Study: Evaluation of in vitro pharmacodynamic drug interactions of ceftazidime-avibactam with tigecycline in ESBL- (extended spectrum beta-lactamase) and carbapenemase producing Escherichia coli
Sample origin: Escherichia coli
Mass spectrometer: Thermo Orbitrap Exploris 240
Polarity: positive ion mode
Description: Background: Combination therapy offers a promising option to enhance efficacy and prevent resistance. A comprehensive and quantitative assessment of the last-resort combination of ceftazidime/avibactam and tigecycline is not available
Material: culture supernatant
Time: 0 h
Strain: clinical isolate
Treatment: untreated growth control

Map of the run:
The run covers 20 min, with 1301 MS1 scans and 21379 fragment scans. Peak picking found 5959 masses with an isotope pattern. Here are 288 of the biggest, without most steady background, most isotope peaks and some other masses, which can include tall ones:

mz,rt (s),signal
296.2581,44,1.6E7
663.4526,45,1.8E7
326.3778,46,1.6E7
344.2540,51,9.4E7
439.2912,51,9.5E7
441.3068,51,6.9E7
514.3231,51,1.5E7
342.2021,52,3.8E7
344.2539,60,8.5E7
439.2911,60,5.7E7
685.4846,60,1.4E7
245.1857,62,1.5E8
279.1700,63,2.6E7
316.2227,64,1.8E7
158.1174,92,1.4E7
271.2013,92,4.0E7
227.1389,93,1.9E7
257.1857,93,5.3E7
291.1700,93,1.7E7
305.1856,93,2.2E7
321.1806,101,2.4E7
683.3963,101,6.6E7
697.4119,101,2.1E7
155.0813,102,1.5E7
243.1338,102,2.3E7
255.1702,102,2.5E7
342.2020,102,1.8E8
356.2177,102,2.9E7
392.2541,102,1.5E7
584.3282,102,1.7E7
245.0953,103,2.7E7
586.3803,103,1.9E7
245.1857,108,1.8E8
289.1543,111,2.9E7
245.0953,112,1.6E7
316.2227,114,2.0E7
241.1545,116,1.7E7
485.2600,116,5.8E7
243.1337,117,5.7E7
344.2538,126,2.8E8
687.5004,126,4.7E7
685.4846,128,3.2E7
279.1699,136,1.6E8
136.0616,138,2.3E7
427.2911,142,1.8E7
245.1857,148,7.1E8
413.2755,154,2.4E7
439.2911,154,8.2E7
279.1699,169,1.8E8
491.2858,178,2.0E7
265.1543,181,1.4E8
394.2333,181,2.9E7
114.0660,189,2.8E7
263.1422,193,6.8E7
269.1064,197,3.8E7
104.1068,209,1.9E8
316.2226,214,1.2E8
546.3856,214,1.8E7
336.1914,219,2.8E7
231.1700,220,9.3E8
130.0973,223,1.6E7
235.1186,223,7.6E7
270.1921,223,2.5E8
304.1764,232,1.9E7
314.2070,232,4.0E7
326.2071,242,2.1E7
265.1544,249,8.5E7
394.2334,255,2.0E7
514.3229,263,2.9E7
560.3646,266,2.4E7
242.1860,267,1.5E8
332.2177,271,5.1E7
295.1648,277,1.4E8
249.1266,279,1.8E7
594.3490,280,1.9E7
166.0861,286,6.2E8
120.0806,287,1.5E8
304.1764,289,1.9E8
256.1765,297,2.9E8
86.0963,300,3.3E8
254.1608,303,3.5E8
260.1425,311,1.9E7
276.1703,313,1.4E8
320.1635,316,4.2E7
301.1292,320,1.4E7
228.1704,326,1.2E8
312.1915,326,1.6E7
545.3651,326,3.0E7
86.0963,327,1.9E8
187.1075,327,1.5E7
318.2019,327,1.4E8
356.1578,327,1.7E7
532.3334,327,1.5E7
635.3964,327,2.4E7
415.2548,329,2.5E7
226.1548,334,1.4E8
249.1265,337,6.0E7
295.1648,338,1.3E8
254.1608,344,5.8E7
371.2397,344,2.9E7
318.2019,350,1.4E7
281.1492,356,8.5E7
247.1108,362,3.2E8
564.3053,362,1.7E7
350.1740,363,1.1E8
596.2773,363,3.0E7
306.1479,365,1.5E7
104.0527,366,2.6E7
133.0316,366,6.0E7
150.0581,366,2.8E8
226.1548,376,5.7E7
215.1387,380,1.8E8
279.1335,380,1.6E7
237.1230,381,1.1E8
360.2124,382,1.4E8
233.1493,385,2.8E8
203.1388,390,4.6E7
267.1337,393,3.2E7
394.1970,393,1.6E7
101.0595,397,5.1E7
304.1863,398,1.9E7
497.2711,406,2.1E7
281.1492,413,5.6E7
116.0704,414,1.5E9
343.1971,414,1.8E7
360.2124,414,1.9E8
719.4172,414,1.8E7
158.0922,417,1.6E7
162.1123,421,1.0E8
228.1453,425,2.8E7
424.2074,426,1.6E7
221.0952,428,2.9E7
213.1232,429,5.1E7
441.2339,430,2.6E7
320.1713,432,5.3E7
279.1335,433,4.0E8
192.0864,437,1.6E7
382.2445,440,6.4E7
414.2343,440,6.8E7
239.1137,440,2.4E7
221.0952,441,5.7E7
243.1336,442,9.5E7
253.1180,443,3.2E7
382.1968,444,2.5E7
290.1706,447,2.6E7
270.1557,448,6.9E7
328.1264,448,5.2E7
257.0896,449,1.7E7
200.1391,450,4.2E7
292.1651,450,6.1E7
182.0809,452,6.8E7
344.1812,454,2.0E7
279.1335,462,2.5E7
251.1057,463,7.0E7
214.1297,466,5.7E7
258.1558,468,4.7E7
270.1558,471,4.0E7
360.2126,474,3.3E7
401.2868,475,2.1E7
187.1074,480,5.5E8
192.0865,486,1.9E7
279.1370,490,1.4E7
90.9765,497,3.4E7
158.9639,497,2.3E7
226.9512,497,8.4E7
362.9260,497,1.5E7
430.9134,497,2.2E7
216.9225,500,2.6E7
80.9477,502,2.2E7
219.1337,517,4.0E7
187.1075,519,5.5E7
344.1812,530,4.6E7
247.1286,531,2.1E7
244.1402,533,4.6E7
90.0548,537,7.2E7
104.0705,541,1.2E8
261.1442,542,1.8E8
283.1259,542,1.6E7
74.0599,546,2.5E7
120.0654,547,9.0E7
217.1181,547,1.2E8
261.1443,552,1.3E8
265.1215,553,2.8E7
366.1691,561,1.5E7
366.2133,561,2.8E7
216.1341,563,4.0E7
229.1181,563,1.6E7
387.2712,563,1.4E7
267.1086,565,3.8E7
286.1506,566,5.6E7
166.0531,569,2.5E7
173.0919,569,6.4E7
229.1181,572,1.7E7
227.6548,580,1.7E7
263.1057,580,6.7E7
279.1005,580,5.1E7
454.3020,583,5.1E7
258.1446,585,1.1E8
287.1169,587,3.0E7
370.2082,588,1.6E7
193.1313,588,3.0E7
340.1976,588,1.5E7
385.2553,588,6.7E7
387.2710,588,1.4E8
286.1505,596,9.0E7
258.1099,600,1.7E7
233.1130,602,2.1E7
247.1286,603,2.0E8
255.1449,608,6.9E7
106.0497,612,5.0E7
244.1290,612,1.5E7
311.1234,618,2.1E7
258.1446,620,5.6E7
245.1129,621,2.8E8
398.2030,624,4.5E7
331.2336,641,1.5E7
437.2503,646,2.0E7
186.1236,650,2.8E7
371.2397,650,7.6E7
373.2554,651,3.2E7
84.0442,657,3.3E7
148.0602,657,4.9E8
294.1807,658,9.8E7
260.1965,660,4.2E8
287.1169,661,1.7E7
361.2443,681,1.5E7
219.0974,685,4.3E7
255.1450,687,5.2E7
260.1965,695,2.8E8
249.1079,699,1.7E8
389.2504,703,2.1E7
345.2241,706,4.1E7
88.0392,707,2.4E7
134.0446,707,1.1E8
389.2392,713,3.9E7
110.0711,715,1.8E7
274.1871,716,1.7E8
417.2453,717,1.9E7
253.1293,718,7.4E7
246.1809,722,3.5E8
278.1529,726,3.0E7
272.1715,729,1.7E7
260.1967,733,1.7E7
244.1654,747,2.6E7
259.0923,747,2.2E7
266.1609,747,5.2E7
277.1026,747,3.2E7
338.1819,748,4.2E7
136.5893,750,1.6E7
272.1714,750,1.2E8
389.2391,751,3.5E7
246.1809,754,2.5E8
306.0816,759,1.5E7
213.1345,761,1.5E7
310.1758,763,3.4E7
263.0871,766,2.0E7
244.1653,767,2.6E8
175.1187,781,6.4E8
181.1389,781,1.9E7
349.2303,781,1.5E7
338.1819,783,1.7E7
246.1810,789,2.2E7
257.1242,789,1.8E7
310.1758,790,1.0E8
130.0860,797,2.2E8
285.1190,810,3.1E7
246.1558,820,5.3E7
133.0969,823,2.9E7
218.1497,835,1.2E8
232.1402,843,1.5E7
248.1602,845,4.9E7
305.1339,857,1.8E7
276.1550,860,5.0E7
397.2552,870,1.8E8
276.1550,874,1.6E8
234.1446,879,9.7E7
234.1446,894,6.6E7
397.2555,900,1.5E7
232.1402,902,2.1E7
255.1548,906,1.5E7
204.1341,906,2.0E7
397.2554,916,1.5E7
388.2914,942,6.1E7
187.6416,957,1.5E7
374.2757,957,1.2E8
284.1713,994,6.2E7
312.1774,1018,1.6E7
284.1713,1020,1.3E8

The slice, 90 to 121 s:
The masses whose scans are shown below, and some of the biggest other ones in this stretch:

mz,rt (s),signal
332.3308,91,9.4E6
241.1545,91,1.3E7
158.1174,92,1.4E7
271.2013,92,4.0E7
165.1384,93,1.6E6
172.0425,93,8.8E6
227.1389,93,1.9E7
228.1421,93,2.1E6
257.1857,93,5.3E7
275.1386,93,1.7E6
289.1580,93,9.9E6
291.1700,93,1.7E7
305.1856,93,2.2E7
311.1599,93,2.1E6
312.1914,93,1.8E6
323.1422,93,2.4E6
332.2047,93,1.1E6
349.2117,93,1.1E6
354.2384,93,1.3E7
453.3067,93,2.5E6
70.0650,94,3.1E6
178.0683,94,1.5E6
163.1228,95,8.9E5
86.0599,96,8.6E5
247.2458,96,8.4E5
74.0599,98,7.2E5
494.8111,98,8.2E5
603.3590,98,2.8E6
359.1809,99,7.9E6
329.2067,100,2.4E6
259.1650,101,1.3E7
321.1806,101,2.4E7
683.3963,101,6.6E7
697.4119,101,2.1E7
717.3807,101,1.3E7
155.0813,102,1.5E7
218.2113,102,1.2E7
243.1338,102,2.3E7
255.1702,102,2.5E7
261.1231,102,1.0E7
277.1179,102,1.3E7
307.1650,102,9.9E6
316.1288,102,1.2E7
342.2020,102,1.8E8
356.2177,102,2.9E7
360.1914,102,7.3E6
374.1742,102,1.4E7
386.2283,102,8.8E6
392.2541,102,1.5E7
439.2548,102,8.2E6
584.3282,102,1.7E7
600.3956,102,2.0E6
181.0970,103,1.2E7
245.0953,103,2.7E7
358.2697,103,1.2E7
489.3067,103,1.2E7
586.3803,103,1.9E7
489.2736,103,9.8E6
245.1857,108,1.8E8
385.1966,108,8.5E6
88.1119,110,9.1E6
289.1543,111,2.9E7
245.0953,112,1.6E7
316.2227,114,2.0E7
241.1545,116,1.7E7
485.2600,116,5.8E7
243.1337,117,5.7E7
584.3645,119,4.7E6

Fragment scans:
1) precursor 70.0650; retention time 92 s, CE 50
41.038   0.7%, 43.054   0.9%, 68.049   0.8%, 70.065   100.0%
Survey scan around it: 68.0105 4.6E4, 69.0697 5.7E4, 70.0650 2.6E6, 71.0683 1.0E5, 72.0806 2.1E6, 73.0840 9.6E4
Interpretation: The ion is C4H8N+. May be an in-source fragment. Estimated probability 0.99.
Annotated peaks: m/z 41.038 C3H5+ (CH3N lost) | m/z 43.054 C3H7+ (HCN lost) | m/z 70.065 C4H8N+ (precursor)

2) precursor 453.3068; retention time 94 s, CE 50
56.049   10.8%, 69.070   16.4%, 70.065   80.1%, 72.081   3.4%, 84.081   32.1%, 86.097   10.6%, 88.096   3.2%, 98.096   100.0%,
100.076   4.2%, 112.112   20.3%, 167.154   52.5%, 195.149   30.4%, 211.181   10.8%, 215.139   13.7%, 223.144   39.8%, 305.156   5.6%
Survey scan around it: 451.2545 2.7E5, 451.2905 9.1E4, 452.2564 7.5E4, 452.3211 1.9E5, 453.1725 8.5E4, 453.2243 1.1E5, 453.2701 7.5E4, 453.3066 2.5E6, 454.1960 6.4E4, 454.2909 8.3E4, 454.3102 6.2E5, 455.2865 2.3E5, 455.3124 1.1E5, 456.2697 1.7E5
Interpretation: Best ion formula, uncertain: C23H41N4O5+. Estimated probability 0.69.
Annotated peaks: m/z 56.049 C3H6N+ | m/z 69.070 C5H9+ | m/z 70.065 C4H8N+ | m/z 84.081 C5H10N+ | m/z 86.097 C5H12N+ | m/z 98.096 C6H12N+ | m/z 100.076 C5H10NO+ | m/z 112.112 C7H14N+ | m/z 167.154 C10H19N2+ | m/z 195.149 C11H19N2O+ | m/z 211.181 C12H23N2O+ | m/z 215.139 C10H19N2O3+ | m/z 223.144 C12H19N2O2+

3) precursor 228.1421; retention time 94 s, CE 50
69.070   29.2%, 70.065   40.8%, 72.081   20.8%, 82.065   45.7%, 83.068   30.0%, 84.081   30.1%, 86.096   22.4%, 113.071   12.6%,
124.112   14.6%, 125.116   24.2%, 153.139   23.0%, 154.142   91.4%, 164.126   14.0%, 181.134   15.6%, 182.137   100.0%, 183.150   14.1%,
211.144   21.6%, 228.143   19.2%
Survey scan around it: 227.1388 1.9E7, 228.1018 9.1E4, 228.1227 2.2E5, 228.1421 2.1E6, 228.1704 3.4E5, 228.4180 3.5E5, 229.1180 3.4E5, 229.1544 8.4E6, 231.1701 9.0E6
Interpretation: Likely formula C11H18N2O3 ([M+H]+, ion C11H19N2O3+). Estimated probability 0.92. Class: Carboxylic acids and derivatives. The selected precursor is its M+1 isotope peak.

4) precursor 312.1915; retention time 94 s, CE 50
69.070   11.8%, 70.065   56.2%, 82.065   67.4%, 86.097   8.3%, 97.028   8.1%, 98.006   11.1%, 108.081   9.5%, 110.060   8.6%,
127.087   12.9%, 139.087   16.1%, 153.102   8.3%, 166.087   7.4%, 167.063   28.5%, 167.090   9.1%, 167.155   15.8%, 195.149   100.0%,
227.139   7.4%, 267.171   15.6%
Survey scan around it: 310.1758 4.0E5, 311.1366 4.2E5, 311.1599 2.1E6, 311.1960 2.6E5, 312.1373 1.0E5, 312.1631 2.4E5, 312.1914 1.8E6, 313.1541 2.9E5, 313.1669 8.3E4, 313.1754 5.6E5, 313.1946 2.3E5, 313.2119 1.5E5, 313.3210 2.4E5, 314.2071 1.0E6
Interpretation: Best ion formula, uncertain: C15H26N3O4+. Estimated probability 0.53.
Annotated peaks: m/z 69.070 C5H9+ | m/z 70.065 C4H8N+ | m/z 82.065 C5H8N+ | m/z 86.097 C5H12N+ | m/z 97.028 C5H5O2+ | m/z 108.081 C7H10N+ | m/z 110.060 C6H8NO+ | m/z 127.087 C6H11N2O+ (C9H15NO3 lost) | m/z 139.087 C7H11N2O+ (C8H15NO3 lost) | m/z 153.102 C8H13N2O+ (C7H13NO3 lost) | m/z 166.087 C9H12NO2+ (C6H14N2O2 lost) | m/z 167.155 C10H19N2+ (C5H7NO4 lost) | m/z 195.149 C11H19N2O+ (C4H7NO3 lost) | m/z 227.139 C11H19N2O3+ (C4H7NO lost) | m/z 267.171 C14H23N2O3+ (CH3NO lost)

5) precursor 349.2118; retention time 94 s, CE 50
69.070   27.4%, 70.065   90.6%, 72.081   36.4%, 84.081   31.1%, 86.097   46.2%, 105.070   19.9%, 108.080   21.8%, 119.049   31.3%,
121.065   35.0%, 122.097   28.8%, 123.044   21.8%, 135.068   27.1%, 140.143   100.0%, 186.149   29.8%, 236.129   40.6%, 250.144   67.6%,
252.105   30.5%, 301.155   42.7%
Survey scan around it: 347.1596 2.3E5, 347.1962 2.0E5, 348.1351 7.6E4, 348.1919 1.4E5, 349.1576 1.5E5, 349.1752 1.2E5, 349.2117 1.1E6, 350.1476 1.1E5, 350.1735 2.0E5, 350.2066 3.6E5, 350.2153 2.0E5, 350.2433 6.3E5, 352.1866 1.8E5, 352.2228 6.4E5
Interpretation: Likely formula C19H28N2O4 ([M+H]+, ion C19H29N2O4+). Estimated probability 0.84. Class: Carboxylic acids and derivatives.
Annotated peaks: m/z 69.070 C5H9+ | m/z 70.065 C4H8N+ | m/z 72.081 C4H10N+ | m/z 84.081 C5H10N+ | m/z 86.097 C5H12N+ | m/z 105.070 C8H9+ | m/z 108.080 C7H10N+ | m/z 119.049 C8H7O+ | m/z 121.065 C8H9O+ | m/z 122.097 C8H12N+ | m/z 123.044 C7H7O2+ | m/z 135.068 C8H9NO+• | m/z 140.143 C9H18N+ | m/z 186.149 C10H20NO2+ (C9H9NO2 lost) | m/z 250.144 C14H20NO3+ (C5H9NO lost) | m/z 301.155 C17H21N2O3+

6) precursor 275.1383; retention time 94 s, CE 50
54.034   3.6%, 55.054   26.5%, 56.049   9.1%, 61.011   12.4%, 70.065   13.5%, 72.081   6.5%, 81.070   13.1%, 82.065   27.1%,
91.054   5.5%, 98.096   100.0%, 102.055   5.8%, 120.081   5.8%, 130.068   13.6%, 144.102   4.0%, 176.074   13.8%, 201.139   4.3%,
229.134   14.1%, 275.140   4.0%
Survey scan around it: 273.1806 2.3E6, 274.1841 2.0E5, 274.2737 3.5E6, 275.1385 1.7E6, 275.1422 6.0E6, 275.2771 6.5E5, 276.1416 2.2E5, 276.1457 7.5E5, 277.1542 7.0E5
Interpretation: Likely formula C15H18N2O3 ([M+H]+, ion C15H19N2O3+). This scan alone may not settle the call. Estimated probability 0.91. The spectrum may be mixed.
Annotated peaks: m/z 55.054 C4H7+ | m/z 56.049 C3H6N+ | m/z 70.065 C4H8N+ | m/z 72.081 C4H10N+ | m/z 81.070 C6H9+ (C9H10N2O3 lost) | m/z 82.065 C5H8N+ (C10H11NO3 lost) | m/z 91.054 C7H7+ (C8H12N2O3 lost) | m/z 98.096 C6H12N+ (C9H7NO3 lost) | m/z 102.055 C4H8NO2+ (C11H11NO lost) | m/z 120.081 C8H10N+ (C7H9NO3 lost) | m/z 201.139 C13H17N2+ (C2H2O3 lost) | m/z 229.134 C14H17N2O+ (CH2O2 lost) | m/z 275.140 C15H19N2O3+ (precursor)

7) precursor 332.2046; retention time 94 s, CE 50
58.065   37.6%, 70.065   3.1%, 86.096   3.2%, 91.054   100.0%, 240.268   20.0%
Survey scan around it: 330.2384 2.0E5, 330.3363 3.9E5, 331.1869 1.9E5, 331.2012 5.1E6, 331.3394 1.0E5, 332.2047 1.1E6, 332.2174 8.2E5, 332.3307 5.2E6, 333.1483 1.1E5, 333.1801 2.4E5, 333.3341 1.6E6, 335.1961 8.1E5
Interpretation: The ion is C19H27N2O3+. Estimated probability 0.92. Class: Carboxylic acids and derivatives. The selected precursor is its M+1 isotope peak. The spectrum may be mixed.

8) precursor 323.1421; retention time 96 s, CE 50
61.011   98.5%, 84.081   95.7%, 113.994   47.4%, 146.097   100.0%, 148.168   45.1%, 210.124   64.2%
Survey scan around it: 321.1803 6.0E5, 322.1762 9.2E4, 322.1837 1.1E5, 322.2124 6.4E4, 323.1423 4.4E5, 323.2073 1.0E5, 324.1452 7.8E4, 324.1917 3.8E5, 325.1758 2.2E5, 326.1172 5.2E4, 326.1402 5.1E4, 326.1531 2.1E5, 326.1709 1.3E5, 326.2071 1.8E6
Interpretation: Likely formula C16H22N2O3S ([M+H]+, ion C16H23N2O3S+). Estimated probability 0.71. Class: Carboxylic acids and derivatives. This scan alone may not settle the call.
Annotated peaks: m/z 61.011 C2H5S+ | m/z 84.081 C5H10N+ | m/z 146.097 C10H12N+ (C6H11NO3S lost) | m/z 210.124 C12H18O3+•

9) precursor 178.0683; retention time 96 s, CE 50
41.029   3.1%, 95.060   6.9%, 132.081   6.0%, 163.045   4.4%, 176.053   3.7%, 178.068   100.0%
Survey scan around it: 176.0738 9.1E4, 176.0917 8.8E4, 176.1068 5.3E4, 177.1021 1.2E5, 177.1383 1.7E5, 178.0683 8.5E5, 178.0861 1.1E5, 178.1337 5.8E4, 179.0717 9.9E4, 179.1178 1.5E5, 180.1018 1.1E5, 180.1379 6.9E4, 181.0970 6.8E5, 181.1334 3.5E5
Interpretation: Best ion formula, uncertain: C10H12NS+.

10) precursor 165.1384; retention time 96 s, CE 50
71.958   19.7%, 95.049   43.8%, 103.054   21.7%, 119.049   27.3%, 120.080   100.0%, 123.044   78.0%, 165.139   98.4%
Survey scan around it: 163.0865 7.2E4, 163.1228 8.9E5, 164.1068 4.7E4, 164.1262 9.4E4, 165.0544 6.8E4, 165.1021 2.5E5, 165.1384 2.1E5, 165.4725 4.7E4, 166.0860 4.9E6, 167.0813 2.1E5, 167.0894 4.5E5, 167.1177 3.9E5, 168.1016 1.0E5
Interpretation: Best ion formula, uncertain: C10H17N2+. The spectrum may be mixed.

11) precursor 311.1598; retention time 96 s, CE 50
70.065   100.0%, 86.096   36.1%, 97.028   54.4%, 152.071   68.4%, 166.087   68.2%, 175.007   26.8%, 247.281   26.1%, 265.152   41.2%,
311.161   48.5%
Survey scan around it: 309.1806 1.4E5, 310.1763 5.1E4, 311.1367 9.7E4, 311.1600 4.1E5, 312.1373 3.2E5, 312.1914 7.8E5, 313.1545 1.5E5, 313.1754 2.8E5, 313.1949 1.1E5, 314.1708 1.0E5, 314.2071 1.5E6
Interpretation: Likely formula C15H22N2O5 ([M+H]+, ion C15H23N2O5+). Estimated probability 0.85. Class: Carboxylic acids and derivatives.
Annotated peaks: m/z 70.065 C4H8N+ | m/z 86.096 C5H12N+ | m/z 97.028 C5H5O2+ | m/z 152.071 C8H10NO2+ (C7H13NO3 lost) | m/z 166.087 C9H12NO2+ (C6H11NO3 lost) | m/z 311.161 C15H23N2O5+ (precursor)

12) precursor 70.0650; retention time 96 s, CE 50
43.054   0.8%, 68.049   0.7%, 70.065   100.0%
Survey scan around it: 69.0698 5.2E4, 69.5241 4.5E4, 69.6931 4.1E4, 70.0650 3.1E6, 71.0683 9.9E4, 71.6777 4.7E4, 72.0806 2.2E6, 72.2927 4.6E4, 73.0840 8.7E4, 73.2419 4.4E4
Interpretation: The ion is C4H8N+. Estimated probability 0.99.
Annotated peaks: m/z 43.054 C3H7+ (HCN lost) | m/z 70.065 C4H8N+ (precursor)

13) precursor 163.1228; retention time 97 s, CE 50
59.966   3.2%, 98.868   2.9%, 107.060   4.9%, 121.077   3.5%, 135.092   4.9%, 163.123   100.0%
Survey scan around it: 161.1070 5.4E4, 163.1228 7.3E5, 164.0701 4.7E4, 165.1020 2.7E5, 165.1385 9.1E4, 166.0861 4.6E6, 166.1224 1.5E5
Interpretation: Likely formula C10H14N2 ([M+H]+, ion C10H15N2+). Estimated probability 0.88.
Annotated peaks: m/z 107.060 C6H7N2+ (C4H8 lost) | m/z 121.077 C7H9N2+ (C3H6 lost) | m/z 135.092 C8H11N2+ (C2H4 lost) | m/z 163.123 C10H15N2+ (precursor)
Structure candidates for C10H14N2 [M+H]+, most likely first: 2,3-dimethyl-1,2,3,4-tetrahydroquinoxaline, CC1Nc2ccccc2NC1C: 0.08 | 1,2,3,4,5,6-hexahydro-1,6-benzodiazocine, c1ccc2c(c1)NCCCCN2: 0.04 | other: 0.88

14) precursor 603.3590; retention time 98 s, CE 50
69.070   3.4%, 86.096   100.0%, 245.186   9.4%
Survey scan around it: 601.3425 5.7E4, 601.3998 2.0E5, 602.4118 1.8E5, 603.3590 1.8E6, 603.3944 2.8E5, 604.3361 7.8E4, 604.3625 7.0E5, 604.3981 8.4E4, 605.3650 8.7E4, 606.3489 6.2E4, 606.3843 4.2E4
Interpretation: Formula candidates: C28H51N4O10+, score 0.57. Assuming C28H51N4O10+: assigned ions: 245.186 C12H25N2O3+, 86.096 C5H12N+.

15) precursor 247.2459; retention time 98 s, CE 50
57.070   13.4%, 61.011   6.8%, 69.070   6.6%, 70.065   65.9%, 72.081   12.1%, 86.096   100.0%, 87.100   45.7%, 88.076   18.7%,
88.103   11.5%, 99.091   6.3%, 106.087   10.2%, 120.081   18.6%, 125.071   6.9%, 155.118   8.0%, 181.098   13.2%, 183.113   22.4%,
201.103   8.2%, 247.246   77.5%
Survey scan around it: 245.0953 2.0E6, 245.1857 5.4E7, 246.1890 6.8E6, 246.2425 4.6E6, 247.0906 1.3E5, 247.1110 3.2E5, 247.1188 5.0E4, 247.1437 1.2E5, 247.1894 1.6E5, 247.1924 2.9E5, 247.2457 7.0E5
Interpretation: The ion is C14H32NO2+. The selected precursor is its M+1 isotope peak. Estimated probability 0.98. The spectrum may be mixed.

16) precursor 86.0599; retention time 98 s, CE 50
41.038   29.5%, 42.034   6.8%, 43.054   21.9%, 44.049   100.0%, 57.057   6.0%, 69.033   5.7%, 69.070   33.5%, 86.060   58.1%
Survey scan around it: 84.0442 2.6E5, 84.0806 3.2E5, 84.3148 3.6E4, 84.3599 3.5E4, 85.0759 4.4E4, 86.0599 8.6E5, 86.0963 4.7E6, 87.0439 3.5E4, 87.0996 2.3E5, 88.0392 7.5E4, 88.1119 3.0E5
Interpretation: Likely formula C4H7NO ([M+H]+, ion C4H8NO+). Estimated probability 0.90. The spectrum may be mixed.
Annotated peaks: m/z 41.038 C3H5+ (CH3NO lost) | m/z 42.034 C2H4N+ (C2H4O lost) | m/z 43.054 C3H7+ (HNCO lost) | m/z 44.049 C2H6N+ (C2H2O lost) | m/z 69.033 C4H5O+ (NH3 lost) | m/z 86.060 C4H8NO+ (precursor)
Structure candidates for C4H7NO [M+H]+, most likely first: pyrrolidin-3-one, O=C1CCNC1: 0.10 | 2-methylazetidin-3-one, CC1NCC1=O: 0.03 | other: 0.87

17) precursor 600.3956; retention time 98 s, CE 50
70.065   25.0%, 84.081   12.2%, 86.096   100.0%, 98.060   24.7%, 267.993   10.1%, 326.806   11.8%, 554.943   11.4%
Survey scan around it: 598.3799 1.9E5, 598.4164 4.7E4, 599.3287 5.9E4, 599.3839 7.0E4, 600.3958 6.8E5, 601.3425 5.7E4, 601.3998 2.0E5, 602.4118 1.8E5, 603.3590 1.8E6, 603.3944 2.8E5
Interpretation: By mass alone: 86.096 C5H12N+, 70.065 C4H8N+. Formula candidates: C28H58NO12+, score 0.10.

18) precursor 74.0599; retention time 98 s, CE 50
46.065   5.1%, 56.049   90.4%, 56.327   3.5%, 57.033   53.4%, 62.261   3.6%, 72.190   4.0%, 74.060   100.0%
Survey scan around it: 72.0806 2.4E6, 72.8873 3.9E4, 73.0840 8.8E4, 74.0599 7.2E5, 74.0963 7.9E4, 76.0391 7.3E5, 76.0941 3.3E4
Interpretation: Likely formula C3H7NO ([M+H]+, ion C3H8NO+). Estimated probability 0.89.
Annotated peaks: m/z 46.065 C2H8N+ (CO lost) | m/z 56.049 C3H6N+ (H2O lost) | m/z 57.033 C3H5O+ (NH3 lost) | m/z 74.060 C3H8NO+ (precursor)
Structure candidates for C3H7NO [M+H]+, most likely first: Aminoacetone, CC(=O)CN: 0.39 | Propanamide, CCC(N)=O: 0.09 | 2-aminoprop-2-en-1-ol, C=C(N)CO: 0.03 | other: 0.49

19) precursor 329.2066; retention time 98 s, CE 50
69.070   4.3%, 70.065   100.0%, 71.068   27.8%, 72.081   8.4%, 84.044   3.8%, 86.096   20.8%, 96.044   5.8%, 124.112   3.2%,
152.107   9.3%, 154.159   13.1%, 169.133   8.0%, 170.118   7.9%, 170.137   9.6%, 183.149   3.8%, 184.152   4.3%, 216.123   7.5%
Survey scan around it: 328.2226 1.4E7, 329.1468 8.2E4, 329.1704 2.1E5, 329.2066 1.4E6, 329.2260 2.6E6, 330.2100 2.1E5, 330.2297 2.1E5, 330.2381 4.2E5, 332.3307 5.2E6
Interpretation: Formula candidates: C16H29N2O5+, score 0.57. If right, neutral C16H28N2O5, [M+H]+. Assuming C16H29N2O5+: assigned product ions: 216.123 C10H18NO4+, 170.118 C9H16NO2+, 169.133 C9H17N2O+, 154.159 C10H20N+, 152.107 C9H14NO+, 96.044 C5H6NO+, 86.096 C5H12N+, 72.081 C4H10N+, 70.065 C4H8N+, 69.070 C5H9+. The spectrum may be mixed.

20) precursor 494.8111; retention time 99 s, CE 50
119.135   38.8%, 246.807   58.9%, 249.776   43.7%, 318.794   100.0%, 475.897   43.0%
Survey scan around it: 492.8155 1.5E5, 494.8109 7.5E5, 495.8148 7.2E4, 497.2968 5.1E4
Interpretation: Reads as inorganic or metal-containing ion. Estimated probability 0.65.

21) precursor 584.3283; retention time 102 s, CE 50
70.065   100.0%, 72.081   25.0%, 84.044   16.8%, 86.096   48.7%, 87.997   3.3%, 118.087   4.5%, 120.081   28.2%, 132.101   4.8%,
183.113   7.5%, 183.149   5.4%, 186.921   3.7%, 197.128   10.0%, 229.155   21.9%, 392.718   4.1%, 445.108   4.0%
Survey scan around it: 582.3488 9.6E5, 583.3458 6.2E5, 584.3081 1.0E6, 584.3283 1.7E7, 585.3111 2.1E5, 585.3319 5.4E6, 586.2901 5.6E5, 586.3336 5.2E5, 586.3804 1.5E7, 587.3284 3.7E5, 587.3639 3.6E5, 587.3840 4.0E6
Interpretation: Ion C27H46N5O9+; neutral C27H45N5O9, RDBE 8; structure open.
Annotated peaks: m/z 70.065 C4H8N+ | m/z 72.081 C4H10N+ | m/z 84.044 C4H6NO+ | m/z 86.096 C5H12N+ | m/z 118.087 C5H12NO2+ | m/z 120.081 C8H10N+ | m/z 132.101 C6H14NO2+ | m/z 183.113 C9H15N2O2+ | m/z 183.149 C10H19N2O+ | m/z 197.128 C10H17N2O2+ | m/z 229.155 C11H21N2O3+

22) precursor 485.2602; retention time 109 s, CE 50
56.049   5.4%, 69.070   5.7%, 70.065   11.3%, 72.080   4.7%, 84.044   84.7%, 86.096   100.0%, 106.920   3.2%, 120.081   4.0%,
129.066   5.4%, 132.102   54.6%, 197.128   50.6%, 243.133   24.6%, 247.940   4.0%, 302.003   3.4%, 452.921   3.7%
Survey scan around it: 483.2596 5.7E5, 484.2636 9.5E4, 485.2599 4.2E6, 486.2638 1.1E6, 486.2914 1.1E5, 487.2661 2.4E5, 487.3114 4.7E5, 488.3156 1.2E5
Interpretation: Best ion formula, uncertain: C22H37N4O8+. Estimated probability 0.90.
Annotated peaks: m/z 56.049 C3H6N+ | m/z 69.070 C5H9+ | m/z 70.065 C4H8N+ | m/z 72.080 C4H10N+ | m/z 84.044 C4H6NO+ | m/z 86.096 C5H12N+ | m/z 120.081 C8H10N+ | m/z 129.066 C5H9N2O2+ | m/z 132.102 C6H14NO2+ | m/z 197.128 C10H17N2O2+ | m/z 243.133 C11H19N2O4+

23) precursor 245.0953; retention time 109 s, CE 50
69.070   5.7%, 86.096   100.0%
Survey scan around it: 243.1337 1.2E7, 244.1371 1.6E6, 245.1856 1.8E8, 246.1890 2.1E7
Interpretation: Likely formula C10H16N2O3S ([M+H]+, ion C10H17N2O3S+). Estimated probability 0.76. Class: Carboxylic acids and derivatives. The spectrum may be mixed.
Annotated peaks: m/z 69.070 C5H9+ (C5H8N2O3S lost) | m/z 86.096 C5H12N+ (C5H5NO3S lost)
Structure candidates for C10H16N2O3S [M+H]+, most likely first: Cyclo(L-Pro-OMet), C[S+]([O-])CCC1NC(=O)C2CCCN2C1=O: 0.15 | other: 0.85

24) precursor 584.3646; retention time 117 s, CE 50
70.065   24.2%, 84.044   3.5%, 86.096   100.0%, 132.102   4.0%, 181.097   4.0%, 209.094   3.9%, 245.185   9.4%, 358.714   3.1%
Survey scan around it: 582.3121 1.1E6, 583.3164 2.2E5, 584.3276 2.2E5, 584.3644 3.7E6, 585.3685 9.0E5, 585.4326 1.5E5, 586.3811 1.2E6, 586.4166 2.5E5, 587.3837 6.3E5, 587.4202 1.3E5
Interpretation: Best ion formula, uncertain: C28H50N5O8+. Estimated probability 0.59.
Annotated peaks: m/z 70.065 C4H8N+ | m/z 86.096 C5H12N+ | m/z 181.097 C9H13N2O2+ | m/z 245.185 C12H25N2O3+

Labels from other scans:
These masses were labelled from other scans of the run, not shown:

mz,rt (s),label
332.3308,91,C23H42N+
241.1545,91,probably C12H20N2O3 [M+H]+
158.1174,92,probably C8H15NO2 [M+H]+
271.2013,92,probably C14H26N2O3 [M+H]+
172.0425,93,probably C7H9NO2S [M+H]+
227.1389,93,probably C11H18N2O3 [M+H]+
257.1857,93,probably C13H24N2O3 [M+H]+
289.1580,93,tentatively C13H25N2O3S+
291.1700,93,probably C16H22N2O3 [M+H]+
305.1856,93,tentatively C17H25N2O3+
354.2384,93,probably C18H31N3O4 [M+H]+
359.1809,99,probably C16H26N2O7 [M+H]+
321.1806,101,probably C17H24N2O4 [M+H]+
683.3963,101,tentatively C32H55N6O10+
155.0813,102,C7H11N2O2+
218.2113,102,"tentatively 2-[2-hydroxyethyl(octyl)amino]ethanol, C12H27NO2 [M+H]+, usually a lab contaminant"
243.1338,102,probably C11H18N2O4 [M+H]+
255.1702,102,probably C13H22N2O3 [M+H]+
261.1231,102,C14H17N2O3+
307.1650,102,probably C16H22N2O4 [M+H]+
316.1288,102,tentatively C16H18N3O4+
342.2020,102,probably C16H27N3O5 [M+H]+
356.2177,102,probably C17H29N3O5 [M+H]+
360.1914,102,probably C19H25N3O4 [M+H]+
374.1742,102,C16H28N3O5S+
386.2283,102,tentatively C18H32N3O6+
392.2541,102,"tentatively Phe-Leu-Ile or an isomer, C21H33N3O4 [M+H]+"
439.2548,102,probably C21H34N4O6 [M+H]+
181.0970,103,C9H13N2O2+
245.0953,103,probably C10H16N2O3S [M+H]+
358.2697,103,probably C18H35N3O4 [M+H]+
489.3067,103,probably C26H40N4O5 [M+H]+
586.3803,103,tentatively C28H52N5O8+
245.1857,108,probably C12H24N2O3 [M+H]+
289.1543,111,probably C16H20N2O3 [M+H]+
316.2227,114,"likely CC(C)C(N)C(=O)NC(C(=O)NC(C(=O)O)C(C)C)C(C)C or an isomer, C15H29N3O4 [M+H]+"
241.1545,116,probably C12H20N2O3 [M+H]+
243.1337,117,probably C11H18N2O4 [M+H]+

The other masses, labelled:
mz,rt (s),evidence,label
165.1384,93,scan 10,tentatively C10H17N2+ (the spectrum may be mixed)
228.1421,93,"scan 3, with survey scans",probably an isotope peak of 227.1389
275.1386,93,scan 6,probably C15H18N2O3 [M+H]+ (the spectrum may be mixed)
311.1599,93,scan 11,probably C15H22N2O5 [M+H]+
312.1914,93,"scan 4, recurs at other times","tentatively C15H26N3O4+ (perhaps background, or a peak's tail)"
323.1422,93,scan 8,probably C16H22N2O3S [M+H]+
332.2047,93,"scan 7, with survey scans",probably an isotope peak of 331.2012
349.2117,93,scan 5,probably C19H28N2O4 [M+H]+
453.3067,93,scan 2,tentatively C23H41N4O5+
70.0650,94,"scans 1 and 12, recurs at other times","C4H8N+ (perhaps background, or a peak's tail)"
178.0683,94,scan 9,tentatively C10H12NS+
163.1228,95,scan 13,probably C10H14N2 [M+H]+
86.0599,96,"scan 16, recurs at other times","probably C4H7NO [M+H]+ (the spectrum may be mixed) (perhaps background, or a peak's tail)"
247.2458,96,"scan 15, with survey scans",probably an isotope peak of 246.2425
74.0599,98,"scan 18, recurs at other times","probably C3H7NO [M+H]+ (perhaps background, or a peak's tail)"
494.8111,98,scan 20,probably an inorganic or metal-containing ion
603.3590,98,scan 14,unknown
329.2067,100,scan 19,unknown
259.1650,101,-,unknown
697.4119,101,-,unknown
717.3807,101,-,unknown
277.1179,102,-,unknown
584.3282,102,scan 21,C27H46N5O9+
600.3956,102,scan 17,unknown
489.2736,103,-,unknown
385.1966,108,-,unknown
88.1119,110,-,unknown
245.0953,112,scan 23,probably C10H16N2O3S [M+H]+ (the spectrum may be mixed)
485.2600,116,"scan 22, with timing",probably [2M+H]+ of the molecule that gives 243.1337 (C11H18N2O4)
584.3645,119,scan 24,tentatively C28H50N5O8+

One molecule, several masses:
- At 117 s, 2 masses probably come from one molecule, C11H18N2O4: 243.1337 [M+H]+ and 485.2600 [2M+H]+.